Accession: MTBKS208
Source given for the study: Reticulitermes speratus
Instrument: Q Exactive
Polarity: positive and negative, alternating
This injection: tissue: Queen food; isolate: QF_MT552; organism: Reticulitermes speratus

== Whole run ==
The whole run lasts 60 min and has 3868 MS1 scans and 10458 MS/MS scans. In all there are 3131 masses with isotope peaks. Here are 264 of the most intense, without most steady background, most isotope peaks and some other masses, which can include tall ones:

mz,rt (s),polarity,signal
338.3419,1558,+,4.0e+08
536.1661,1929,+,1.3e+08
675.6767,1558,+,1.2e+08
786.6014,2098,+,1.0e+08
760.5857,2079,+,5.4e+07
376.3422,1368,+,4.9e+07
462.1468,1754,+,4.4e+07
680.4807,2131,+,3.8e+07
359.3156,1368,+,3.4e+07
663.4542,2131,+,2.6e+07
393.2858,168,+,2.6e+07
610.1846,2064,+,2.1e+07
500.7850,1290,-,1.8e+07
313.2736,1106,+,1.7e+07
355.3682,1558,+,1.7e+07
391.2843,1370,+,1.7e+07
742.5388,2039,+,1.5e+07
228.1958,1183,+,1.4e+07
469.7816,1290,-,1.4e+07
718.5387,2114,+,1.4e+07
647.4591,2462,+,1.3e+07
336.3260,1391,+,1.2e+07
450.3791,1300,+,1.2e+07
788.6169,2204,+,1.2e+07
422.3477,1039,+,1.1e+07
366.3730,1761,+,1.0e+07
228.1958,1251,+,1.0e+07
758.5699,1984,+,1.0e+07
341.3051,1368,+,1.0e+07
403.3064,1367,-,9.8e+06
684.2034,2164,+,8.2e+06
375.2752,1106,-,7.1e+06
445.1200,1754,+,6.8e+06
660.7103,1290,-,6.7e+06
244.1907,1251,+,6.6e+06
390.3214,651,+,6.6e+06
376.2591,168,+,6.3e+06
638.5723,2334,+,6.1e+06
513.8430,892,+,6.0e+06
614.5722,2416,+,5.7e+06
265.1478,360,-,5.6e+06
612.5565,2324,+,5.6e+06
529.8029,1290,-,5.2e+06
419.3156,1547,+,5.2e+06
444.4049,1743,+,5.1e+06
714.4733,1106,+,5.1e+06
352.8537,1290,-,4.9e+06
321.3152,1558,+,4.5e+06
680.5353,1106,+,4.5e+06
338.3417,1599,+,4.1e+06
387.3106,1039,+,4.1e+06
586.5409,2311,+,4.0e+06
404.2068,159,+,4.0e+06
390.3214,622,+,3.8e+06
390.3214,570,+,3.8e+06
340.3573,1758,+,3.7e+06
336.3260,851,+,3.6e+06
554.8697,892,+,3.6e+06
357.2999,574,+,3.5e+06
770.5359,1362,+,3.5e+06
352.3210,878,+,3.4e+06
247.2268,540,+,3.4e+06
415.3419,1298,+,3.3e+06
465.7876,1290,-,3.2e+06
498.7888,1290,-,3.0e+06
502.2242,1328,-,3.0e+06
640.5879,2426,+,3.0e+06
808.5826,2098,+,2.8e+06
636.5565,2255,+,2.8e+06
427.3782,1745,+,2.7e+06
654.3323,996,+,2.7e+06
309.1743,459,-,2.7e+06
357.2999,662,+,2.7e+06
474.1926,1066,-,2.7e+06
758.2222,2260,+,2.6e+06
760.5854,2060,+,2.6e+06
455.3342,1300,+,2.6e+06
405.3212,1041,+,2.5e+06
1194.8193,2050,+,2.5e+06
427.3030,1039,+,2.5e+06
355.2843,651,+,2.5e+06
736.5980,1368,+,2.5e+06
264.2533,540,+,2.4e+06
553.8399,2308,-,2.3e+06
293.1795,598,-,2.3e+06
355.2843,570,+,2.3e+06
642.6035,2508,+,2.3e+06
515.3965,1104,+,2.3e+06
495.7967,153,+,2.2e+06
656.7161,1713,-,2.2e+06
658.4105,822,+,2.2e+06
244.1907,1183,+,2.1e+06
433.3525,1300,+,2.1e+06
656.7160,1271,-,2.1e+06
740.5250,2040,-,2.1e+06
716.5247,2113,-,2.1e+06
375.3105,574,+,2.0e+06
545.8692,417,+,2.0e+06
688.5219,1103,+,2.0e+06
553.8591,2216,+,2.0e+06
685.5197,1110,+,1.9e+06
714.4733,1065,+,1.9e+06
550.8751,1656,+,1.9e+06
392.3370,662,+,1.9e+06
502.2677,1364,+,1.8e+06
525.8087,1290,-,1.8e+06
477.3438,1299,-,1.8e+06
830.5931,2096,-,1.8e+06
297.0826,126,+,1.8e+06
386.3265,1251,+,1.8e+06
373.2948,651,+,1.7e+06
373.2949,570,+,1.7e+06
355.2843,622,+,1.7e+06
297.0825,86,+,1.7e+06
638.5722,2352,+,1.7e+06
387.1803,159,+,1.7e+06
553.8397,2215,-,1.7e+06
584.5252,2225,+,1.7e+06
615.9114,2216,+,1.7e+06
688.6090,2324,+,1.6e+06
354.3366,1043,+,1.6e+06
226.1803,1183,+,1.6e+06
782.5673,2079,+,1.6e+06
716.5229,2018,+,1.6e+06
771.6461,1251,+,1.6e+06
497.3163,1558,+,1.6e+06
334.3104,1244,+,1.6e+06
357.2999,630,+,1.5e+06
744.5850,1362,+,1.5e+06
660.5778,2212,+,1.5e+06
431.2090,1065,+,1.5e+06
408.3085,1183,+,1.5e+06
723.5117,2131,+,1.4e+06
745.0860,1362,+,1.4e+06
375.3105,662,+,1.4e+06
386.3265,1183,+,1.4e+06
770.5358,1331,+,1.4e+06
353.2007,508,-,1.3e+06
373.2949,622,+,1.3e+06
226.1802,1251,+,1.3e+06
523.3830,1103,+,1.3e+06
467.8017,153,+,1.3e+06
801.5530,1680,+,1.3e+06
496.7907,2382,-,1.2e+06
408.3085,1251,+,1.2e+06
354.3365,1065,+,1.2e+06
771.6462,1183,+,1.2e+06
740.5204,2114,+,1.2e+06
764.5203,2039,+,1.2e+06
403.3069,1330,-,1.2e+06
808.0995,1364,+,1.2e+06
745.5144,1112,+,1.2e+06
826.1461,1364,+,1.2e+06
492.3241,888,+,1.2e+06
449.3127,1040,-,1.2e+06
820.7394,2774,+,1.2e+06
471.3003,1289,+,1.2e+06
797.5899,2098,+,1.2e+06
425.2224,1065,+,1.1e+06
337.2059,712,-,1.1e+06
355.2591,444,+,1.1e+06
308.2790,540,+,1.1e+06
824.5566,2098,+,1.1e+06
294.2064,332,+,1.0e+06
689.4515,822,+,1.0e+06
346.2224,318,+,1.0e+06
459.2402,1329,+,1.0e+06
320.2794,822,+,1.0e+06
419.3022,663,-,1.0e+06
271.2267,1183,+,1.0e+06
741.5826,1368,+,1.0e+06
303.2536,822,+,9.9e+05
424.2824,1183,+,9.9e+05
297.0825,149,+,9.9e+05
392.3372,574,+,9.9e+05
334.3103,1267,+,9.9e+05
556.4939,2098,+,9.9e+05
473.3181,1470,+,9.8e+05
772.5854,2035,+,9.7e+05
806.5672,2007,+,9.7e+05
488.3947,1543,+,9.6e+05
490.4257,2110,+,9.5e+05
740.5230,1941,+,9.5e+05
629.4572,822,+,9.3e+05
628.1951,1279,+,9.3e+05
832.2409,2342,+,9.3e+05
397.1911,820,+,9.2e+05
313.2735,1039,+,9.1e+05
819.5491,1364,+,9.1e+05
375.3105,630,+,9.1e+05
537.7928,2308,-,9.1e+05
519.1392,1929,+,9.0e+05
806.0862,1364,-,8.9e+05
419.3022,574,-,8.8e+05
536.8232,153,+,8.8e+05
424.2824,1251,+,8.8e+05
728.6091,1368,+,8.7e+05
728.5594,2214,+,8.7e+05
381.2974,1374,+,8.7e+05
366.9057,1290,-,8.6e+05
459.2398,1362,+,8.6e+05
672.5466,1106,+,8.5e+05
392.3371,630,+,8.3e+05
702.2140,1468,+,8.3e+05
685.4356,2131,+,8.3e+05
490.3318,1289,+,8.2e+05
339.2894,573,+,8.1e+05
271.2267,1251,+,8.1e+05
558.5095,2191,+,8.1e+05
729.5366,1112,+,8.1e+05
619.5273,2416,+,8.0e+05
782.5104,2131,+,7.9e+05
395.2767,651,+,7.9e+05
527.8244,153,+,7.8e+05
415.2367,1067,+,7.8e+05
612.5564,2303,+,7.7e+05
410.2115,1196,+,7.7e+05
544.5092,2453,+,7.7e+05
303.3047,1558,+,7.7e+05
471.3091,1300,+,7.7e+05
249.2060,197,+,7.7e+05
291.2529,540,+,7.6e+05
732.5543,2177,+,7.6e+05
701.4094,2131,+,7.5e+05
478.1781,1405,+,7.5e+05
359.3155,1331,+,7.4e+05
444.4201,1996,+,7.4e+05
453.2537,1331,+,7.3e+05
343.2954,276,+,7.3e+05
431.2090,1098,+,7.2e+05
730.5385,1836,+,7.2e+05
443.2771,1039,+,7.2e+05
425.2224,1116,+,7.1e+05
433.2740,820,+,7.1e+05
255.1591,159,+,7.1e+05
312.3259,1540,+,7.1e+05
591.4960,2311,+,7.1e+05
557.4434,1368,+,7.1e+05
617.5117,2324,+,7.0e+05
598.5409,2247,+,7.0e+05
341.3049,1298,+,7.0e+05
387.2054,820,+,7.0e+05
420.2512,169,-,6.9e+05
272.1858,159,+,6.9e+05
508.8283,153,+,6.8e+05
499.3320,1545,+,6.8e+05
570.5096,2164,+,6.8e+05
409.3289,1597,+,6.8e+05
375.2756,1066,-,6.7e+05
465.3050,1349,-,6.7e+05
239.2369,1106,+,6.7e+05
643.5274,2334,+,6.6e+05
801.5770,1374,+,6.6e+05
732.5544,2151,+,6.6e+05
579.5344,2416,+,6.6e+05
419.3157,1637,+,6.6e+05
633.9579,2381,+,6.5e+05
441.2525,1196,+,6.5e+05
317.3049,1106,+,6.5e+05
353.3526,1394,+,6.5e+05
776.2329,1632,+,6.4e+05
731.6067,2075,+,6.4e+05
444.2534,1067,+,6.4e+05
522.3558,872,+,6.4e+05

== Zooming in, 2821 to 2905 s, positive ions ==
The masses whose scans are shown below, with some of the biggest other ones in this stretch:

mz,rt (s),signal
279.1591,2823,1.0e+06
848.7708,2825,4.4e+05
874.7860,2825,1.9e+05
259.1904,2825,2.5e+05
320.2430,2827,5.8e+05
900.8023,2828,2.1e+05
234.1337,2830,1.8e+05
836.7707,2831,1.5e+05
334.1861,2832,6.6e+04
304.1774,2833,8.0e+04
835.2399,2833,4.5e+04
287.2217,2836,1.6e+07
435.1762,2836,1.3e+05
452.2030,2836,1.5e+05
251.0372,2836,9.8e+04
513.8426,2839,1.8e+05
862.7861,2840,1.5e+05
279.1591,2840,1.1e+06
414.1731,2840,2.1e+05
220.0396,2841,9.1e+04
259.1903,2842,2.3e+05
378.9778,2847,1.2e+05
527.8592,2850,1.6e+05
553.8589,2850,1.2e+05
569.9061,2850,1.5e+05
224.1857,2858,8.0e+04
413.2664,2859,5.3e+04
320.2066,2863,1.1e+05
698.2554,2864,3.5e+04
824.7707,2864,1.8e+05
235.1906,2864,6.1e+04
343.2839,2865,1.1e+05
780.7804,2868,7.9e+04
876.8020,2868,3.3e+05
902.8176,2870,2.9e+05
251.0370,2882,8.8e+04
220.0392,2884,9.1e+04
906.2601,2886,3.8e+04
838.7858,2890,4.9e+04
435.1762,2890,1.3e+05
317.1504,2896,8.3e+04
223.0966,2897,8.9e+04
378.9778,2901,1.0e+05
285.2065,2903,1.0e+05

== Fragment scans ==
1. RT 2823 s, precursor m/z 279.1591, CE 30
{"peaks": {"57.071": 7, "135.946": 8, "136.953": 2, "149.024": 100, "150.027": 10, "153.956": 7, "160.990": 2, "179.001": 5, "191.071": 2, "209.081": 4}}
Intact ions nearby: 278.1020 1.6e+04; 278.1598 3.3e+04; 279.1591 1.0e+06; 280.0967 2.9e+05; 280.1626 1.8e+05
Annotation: Likely formula C16H22O4 ([M+H]+, ion C16H23O4+). Confidence 1.00. Class: Benzene and substituted derivatives.
Peak assignments:
  57.071 C4H9+
  149.024 C8H5O3+ (loss of C8H18O)

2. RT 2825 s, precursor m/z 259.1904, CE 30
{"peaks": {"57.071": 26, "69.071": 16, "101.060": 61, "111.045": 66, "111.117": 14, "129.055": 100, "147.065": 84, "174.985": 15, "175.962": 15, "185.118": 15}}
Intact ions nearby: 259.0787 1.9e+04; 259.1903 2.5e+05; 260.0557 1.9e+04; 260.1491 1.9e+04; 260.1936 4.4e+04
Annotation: Likely formula C14H26O4 ([M+H]+, ion C14H27O4+). Confidence 0.99. Class: Fatty Acyls.
Peak assignments:
  57.071 C4H9+
  69.071 C5H9+ (loss of C9H18O4)
  101.060 C5H9O2+ (loss of C9H18O2)
  111.045 C6H7O2+
  111.117 C8H15+ (loss of C6H12O4)
  129.055 C6H9O3+ (loss of C8H18O)
  147.065 C6H11O4+ (loss of C8H16)
  185.118 C10H17O3+ (loss of C4H10O)
Chance of each structure for C14H26O4 [M+H]+:
  Diisobutyl adipate, CC(C)COC(=O)CCCCC(=O)OCC(C)C, p=49%
  dibutyladipate, CCCCOC(=O)CCCCC(=O)OCCCC, p=13%
  something else, p=38%

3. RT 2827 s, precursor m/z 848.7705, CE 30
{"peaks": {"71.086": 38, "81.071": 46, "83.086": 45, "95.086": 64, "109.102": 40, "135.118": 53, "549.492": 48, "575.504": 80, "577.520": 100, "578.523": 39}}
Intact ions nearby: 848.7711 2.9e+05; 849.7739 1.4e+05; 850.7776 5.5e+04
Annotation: Lipid: TG 50:2 (C53H98O6, [M+NH4]+).
Peak assignments:
  71.086 C5H11+
  81.071 C6H9+
  83.086 C6H11+
  95.086 C7H11+
  109.102 C8H13+
  135.118 C10H15+
  575.504 C37H67O4+
  577.520 C37H69O4+

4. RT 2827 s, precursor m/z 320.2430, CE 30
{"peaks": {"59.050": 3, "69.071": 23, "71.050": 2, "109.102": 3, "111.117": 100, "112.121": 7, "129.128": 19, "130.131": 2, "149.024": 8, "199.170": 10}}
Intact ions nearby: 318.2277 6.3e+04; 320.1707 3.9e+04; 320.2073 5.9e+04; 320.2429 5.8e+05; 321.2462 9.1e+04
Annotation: Likely formula C16H30O5 ([M+NH4]+, ion C16H34NO5+). Confidence 0.96.
Peak assignments:
  69.071 C5H9+
  111.117 C8H15+
  129.128 C8H17O+ (loss of C8H17NO4)
  199.170 C12H23O2+ (loss of C4H11NO3)

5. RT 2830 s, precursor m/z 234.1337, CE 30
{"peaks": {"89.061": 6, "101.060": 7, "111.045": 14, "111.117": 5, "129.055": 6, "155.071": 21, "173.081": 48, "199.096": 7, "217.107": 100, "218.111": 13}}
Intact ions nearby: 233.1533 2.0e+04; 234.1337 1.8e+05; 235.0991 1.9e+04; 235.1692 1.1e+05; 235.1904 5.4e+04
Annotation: Ion formula C10H20NO5+; adduct and structure open. Confidence 1.00.
Peak assignments:
  89.061 C4H9O2+ (loss of C6H11NO3)
  101.060 C5H9O2+ (loss of C5H11NO3)
  111.045 C6H7O2+
  111.117 C8H15+ (loss of C2H5NO5)
  129.055 C6H9O3+ (loss of C4H11NO2)
  155.071 C8H11O3+
  173.081 C8H13O4+ (loss of C2H7NO)
  199.096 C10H15O4+ (loss of H2O + NH3)
  217.107 C10H17O5+ (loss of NH3)

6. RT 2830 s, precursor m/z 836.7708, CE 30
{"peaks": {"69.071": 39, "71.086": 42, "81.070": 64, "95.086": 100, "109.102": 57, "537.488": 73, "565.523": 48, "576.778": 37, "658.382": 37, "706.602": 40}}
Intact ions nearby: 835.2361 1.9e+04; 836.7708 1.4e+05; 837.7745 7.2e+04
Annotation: Tentative composition C52H102NO6+.
Peak assignments:
  69.071 C5H9+
  71.086 C5H11+
  81.070 C6H9+
  95.086 C7H11+
  109.102 C8H13+
  537.488 C34H65O4+

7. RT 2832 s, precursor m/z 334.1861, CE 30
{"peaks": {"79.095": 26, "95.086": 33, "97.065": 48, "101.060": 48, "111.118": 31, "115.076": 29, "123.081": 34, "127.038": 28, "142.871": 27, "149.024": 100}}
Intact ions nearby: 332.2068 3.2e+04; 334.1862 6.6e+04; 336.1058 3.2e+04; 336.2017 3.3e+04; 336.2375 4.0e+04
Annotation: Tentative composition C15H28NO7+. This spectrum alone may not be enough to confirm it. Confidence 0.83.
Peak assignments:
  95.086 C7H11+
  97.065 C6H9O+
  101.060 C5H9O2+
  111.118 C8H15+
  115.076 C6H11O2+
  123.081 C8H11O+
  149.024 C8H5O3+

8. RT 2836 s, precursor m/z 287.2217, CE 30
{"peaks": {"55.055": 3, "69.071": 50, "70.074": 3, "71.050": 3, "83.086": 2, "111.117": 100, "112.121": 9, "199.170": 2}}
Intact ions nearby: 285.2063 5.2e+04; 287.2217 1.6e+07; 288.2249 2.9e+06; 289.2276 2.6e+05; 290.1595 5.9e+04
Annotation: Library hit: 2,2,4-Trimethyl-1,3-pentadienol diisobutyrate; C16H30O4; [M+H]+; CC(C)C(=O)OCC(C)(C)C(OC(=O)C(C)C)C(C)C. Class: Carboxylic acids and derivatives.
Peak assignments:
  55.055 C4H7+
  69.071 C5H9+
  71.050 C4H7O+ from *C(=O)C(C)C
  111.117 C8H15+ (loss of C8H16O4)

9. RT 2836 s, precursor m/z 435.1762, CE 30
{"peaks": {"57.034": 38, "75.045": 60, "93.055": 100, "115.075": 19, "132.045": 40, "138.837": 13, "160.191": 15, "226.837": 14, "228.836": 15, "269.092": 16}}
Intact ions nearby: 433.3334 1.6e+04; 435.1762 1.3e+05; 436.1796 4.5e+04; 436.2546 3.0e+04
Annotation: Ion formula C21H27N2O8+; adduct and structure open. Another ion of the same compound would help confirm this. Confidence 0.92.
Peak assignments:
  57.034 C3H5O+
  75.045 C3H7O2+
  93.055 C3H9O3+
  115.075 C6H11O2+
  132.045 C8H6NO+
  269.092 C15H13N2O3+ (loss of C6H14O5)

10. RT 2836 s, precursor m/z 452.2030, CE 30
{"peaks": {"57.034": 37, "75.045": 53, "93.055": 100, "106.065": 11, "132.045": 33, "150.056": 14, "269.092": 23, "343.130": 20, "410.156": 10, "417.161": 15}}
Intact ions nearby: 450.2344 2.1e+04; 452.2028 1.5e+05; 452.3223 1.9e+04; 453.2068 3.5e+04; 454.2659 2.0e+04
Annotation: Likely formula C21H26N2O8 ([M+NH4]+, ion C21H30N3O8+). Confidence 0.94. Class: Benzene and substituted derivatives.
Peak assignments:
  57.034 C3H5O+
  75.045 C3H7O2+
  93.055 C3H9O3+
  106.065 C7H8N+
  132.045 C8H6NO+
  150.056 C8H8NO2+
  343.130 C18H19N2O5+
  410.156 C18H24N3O8+ (loss of C3H6)
Chance of each structure for C21H26N2O8 [M+NH4]+:
  O=C(Nc1ccc(Cc2ccc(NC(=O)OCC(O)CO)cc2)cc1)OCC(O)CO (in silico), p=21%
  O=C(Nc1ccc(Cc2ccc(NC(=O)OC(CO)CO)cc2)cc1)OC(CO)CO, p=6%
  something else, p=73%

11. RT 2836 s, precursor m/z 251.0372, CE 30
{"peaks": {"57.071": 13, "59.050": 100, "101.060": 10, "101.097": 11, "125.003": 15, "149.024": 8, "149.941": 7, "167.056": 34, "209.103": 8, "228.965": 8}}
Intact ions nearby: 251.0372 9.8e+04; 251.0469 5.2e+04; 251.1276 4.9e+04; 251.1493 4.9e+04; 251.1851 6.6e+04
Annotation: Unknown. The spectrum may be mixed.

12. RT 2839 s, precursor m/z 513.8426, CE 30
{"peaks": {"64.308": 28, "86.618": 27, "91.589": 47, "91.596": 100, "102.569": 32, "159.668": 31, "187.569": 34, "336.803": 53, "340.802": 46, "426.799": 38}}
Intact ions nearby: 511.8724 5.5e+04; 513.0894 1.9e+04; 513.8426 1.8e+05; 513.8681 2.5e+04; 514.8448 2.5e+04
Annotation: Likely inorganic or metal-containing ion. Confidence 0.80.

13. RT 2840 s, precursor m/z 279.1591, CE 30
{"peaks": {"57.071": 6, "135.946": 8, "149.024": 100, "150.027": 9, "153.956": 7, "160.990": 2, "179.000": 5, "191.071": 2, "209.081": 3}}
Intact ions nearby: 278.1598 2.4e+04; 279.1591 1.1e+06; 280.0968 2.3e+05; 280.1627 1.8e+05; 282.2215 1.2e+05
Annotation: Likely formula C16H22O4 ([M+H]+, ion C16H23O4+). Confidence 1.00. Class: Benzene and substituted derivatives.
Peak assignments:
  57.071 C4H9+
  149.024 C8H5O3+ (loss of C8H18O)

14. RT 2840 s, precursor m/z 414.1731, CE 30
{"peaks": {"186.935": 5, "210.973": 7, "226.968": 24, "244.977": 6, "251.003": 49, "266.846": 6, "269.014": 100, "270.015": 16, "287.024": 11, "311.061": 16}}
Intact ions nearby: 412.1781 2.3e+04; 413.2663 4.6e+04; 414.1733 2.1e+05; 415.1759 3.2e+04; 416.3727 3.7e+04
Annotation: Reads as iron adduct ion (FeC16H38O6S+). Confidence 0.77.

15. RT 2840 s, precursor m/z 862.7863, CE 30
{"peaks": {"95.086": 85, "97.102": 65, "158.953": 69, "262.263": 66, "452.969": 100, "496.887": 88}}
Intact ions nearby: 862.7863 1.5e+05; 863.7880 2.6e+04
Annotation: Tentative composition C54H104NO6+. Much of the strong signal is not assigned to this ion.

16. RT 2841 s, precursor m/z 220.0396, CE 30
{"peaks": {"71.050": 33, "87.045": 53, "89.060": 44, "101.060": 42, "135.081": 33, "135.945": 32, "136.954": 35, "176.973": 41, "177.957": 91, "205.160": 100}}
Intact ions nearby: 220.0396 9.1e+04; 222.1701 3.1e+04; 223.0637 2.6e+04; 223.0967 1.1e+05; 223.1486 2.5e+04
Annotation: No annotation.

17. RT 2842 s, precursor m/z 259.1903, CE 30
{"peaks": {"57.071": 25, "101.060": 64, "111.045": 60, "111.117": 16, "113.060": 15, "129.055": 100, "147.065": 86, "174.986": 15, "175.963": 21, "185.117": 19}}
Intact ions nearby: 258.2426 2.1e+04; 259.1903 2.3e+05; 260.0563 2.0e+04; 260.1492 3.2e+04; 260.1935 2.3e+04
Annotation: Likely formula C14H26O4 ([M+H]+, ion C14H27O4+). Confidence 0.99. Class: Fatty Acyls.
Peak assignments:
  57.071 C4H9+
  101.060 C5H9O2+ (loss of C9H18O2)
  111.045 C6H7O2+
  111.117 C8H15+ (loss of C6H12O4)
  113.060 C6H9O2+ (loss of C8H18O2)
  129.055 C6H9O3+ (loss of C8H18O)
  147.065 C6H11O4+ (loss of C8H16)
  185.117 C10H17O3+ (loss of C4H10O)
Chance of each structure for C14H26O4 [M+H]+:
  Diisobutyl adipate, CC(C)COC(=O)CCCCC(=O)OCC(C)C, p=49%
  dibutyladipate, CCCCOC(=O)CCCCC(=O)OCCCC, p=13%
  something else, p=38%

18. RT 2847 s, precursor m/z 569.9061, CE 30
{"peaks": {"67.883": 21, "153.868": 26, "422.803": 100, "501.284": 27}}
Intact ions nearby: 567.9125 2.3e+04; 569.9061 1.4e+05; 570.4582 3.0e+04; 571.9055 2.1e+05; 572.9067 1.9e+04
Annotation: Likely inorganic or metal-containing ion. Confidence 0.65.

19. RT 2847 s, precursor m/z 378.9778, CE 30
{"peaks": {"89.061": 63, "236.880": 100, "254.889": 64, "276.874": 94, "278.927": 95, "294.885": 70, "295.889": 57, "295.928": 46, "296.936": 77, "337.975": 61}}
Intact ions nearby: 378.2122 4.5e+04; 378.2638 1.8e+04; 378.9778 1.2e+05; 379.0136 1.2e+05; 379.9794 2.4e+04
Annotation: Likely inorganic or metal-containing ion. Confidence 0.80. The spectrum may be mixed.

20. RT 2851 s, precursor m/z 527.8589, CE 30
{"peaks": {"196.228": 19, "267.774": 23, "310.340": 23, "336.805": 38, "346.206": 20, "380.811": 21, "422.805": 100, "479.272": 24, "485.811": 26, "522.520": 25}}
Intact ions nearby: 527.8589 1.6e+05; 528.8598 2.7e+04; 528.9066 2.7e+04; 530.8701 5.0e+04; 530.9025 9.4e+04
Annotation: Likely inorganic or metal-containing ion. Confidence 0.65.

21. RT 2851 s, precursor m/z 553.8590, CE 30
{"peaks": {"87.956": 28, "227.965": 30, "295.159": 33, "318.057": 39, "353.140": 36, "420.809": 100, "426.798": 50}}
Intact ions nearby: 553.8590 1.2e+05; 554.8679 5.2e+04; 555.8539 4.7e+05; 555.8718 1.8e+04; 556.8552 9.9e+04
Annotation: Likely inorganic or metal-containing ion. Confidence 0.65.

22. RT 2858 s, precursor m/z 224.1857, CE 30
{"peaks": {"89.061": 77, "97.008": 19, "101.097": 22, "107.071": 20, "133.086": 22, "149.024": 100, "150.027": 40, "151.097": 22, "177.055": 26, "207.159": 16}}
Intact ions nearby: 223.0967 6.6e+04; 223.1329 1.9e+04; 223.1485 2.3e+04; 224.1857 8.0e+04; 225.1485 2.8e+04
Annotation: Ion formula C10H26NO4+; adduct and structure open. Much of the strong signal is not assigned to this ion.

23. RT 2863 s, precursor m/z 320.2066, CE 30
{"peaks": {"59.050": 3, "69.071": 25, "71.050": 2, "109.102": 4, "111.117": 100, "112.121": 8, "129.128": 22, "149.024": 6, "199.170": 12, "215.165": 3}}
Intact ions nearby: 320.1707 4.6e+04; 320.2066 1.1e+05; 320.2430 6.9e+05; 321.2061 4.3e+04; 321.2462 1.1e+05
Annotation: Likely formula C15H26O6 ([M+NH4]+, ion C15H30NO6+). Confidence 0.78. The spectrum may be mixed.
Peak assignments:
  69.071 C5H9+
  109.102 C8H13+
  111.117 C8H15+
  129.128 C8H17O+ (loss of C7H13NO5)
  149.024 C8H5O3+
  199.170 C12H23O2+ (loss of C3H7NO4)

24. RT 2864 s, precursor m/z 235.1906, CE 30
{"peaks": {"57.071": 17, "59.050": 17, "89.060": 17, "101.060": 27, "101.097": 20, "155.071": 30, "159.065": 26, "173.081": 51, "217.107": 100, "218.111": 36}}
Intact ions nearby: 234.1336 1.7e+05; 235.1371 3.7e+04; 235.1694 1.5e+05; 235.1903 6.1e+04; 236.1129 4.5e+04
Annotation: No annotation. The spectrum may be mixed.

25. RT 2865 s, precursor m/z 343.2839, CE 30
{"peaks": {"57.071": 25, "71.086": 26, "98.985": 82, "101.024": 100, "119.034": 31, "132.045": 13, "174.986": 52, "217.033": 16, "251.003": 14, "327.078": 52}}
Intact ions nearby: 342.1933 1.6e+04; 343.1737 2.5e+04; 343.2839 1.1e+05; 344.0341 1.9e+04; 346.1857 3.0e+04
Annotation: No confident match or formula.

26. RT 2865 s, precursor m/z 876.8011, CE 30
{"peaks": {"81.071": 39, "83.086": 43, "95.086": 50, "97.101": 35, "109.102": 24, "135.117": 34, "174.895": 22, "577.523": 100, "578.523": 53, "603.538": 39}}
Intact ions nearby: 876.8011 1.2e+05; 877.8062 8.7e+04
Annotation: Lipid: TG 52:2 (C55H102O6, [M+NH4]+). Only the total of carbons and double bonds is known.
Peak assignments:
  81.071 C6H9+
  83.086 C6H11+
  95.086 C7H11+
  97.101 C7H13+
  109.102 C8H13+
  135.117 C10H15+
  603.538 C39H71O4+

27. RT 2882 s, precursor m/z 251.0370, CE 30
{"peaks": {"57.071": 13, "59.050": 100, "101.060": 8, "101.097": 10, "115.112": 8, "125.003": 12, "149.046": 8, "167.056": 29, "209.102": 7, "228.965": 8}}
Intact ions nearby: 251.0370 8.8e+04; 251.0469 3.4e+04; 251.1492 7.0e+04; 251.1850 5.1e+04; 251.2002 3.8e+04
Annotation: Not annotated. The spectrum may be mixed.

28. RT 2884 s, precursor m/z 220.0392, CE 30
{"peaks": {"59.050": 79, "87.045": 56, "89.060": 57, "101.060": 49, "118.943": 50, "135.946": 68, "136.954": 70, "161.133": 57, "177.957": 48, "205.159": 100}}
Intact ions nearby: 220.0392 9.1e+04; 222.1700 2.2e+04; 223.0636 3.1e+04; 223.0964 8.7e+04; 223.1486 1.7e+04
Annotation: Not annotated.

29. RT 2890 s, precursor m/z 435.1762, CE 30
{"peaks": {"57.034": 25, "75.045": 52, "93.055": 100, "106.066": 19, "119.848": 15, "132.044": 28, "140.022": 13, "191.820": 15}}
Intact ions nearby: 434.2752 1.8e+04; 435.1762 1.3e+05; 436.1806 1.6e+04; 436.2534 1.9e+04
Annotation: Tentative composition C21H27N2O8+. Confidence 0.63.
Peak assignments:
  57.034 C3H5O+
  75.045 C3H7O2+
  93.055 C3H9O3+
  106.066 C7H8N+
  132.044 C8H6NO+
  140.022 C5H4N2O3+•
Chance of each structure for C21H26N2O8 [M+H]+:
  O=C(Nc1ccc(Cc2ccc(NC(=O)OCC(O)CO)cc2)cc1)OCC(O)CO (in silico), p=18%
  something else, p=82%

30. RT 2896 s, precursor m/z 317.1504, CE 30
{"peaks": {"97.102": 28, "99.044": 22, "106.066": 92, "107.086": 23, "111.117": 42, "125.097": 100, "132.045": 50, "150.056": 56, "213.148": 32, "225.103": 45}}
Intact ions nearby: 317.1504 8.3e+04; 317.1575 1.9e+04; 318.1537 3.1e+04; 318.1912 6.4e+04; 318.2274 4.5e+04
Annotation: Not annotated.

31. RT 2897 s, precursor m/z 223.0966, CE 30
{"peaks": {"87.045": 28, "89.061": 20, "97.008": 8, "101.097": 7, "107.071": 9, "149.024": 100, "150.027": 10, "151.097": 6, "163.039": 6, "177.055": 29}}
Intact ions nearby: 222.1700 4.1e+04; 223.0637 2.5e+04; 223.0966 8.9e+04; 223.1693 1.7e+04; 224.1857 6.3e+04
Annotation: Likely Diethyl phthalate, CCOC(=O)c1ccccc1C(=O)OCC (C12H14O4, [M+H]+). Confidence 0.85. Class: Benzene and substituted derivatives.
Peak assignments:
  87.045 C4H7O2+ (loss of C8H8O2)
  89.061 C4H9O2+ (loss of C8H6O2)
  107.071 C4H11O3+ (loss of C8H4O)
  149.024 C8H5O3+ (loss of C4H10O)
  163.039 C9H7O3+ (loss of C3H8O)
  177.055 C10H9O3+ (loss of C2H6O)
Chance of each structure for C12H14O4 [M+H]+:
  Diethyl phthalate, CCOC(=O)c1ccccc1C(=O)OCC, p=85%
  something else, p=15%

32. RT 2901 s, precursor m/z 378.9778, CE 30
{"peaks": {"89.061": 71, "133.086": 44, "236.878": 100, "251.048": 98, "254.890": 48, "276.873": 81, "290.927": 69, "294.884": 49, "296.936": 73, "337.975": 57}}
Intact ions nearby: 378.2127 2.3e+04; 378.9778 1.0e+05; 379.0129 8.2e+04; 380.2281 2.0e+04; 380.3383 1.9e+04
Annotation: Not annotated. The spectrum may be mixed.

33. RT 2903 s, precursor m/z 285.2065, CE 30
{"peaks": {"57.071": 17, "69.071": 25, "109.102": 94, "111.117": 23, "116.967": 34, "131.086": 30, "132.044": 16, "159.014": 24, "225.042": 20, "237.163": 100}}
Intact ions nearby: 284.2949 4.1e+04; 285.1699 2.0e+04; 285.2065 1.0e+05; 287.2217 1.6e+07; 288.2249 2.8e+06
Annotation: No confident match or formula.

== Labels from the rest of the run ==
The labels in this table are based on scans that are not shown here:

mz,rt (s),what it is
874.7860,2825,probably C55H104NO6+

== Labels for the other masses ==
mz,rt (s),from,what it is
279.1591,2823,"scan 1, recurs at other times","probably C16H22O4 [M+H]+ (perhaps background, or a peak's tail)"
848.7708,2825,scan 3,"TG 50:2, C53H98O6 [M+NH4]+"
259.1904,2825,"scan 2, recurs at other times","probably C14H26O4 [M+H]+ (perhaps background, or a peak's tail)"
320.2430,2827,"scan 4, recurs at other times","probably C16H30O5 [M+NH4]+ (perhaps background, or a peak's tail)"
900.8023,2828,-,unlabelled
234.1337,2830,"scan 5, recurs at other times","C10H20NO5+ (perhaps background, or a peak's tail)"
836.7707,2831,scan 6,tentatively C52H102NO6+
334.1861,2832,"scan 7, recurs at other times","tentatively C15H28NO7+ (perhaps background, or a peak's tail)"
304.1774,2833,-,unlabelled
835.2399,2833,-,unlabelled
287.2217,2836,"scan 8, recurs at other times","putatively 2,2,4-Trimethyl-1,3-pentadienol diisobutyrate, C16H30O4 [M+H]+, usually a lab contaminant (perhaps background, or a peak's tail)"
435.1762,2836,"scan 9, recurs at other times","probably C21H27N2O8+ (perhaps background, or a peak's tail)"
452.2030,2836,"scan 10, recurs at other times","probably C21H26N2O8 [M+NH4]+ (perhaps background, or a peak's tail)"
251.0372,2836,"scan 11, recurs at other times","unlabelled (perhaps background, or a peak's tail)"
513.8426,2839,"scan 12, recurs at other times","probably an inorganic or metal-containing ion (perhaps background, or a peak's tail)"
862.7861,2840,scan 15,tentatively C54H104NO6+ (the spectrum may be mixed)
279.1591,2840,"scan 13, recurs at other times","probably C16H22O4 [M+H]+ (perhaps background, or a peak's tail)"
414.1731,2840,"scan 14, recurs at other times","probably an iron adduct ion (perhaps background, or a peak's tail)"
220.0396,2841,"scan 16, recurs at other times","unlabelled (perhaps background, or a peak's tail)"
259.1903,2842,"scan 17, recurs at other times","probably C14H26O4 [M+H]+ (perhaps background, or a peak's tail)"
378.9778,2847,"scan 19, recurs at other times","probably an inorganic or metal-containing ion (perhaps background, or a peak's tail)"
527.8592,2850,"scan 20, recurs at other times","probably an inorganic or metal-containing ion (perhaps background, or a peak's tail)"
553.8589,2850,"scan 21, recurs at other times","probably an inorganic or metal-containing ion (perhaps background, or a peak's tail)"
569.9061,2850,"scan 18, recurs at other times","probably an inorganic or metal-containing ion (perhaps background, or a peak's tail)"
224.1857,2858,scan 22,probably C10H26NO4+ (the spectrum may be mixed)
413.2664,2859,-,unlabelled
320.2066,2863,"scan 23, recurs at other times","probably C15H26O6 [M+NH4]+ (the spectrum may be mixed) (perhaps background, or a peak's tail)"
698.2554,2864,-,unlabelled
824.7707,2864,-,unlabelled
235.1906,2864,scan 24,unlabelled
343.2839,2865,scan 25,unlabelled
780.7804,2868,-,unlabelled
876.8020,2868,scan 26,"TG 52:2, C55H102O6 [M+NH4]+"
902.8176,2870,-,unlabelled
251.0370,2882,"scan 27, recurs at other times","unlabelled (perhaps background, or a peak's tail)"
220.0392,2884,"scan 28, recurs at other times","unlabelled (perhaps background, or a peak's tail)"
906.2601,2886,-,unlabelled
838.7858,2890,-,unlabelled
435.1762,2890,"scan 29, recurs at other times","tentatively C21H27N2O8+ (perhaps background, or a peak's tail)"
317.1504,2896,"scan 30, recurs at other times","unlabelled (perhaps background, or a peak's tail)"
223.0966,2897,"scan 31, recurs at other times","likely Diethyl phthalate, C12H14O4 [M+H]+, usually a lab contaminant (perhaps background, or a peak's tail)"
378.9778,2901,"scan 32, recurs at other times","unlabelled (perhaps background, or a peak's tail)"
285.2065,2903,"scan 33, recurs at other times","unlabelled (perhaps background, or a peak's tail)"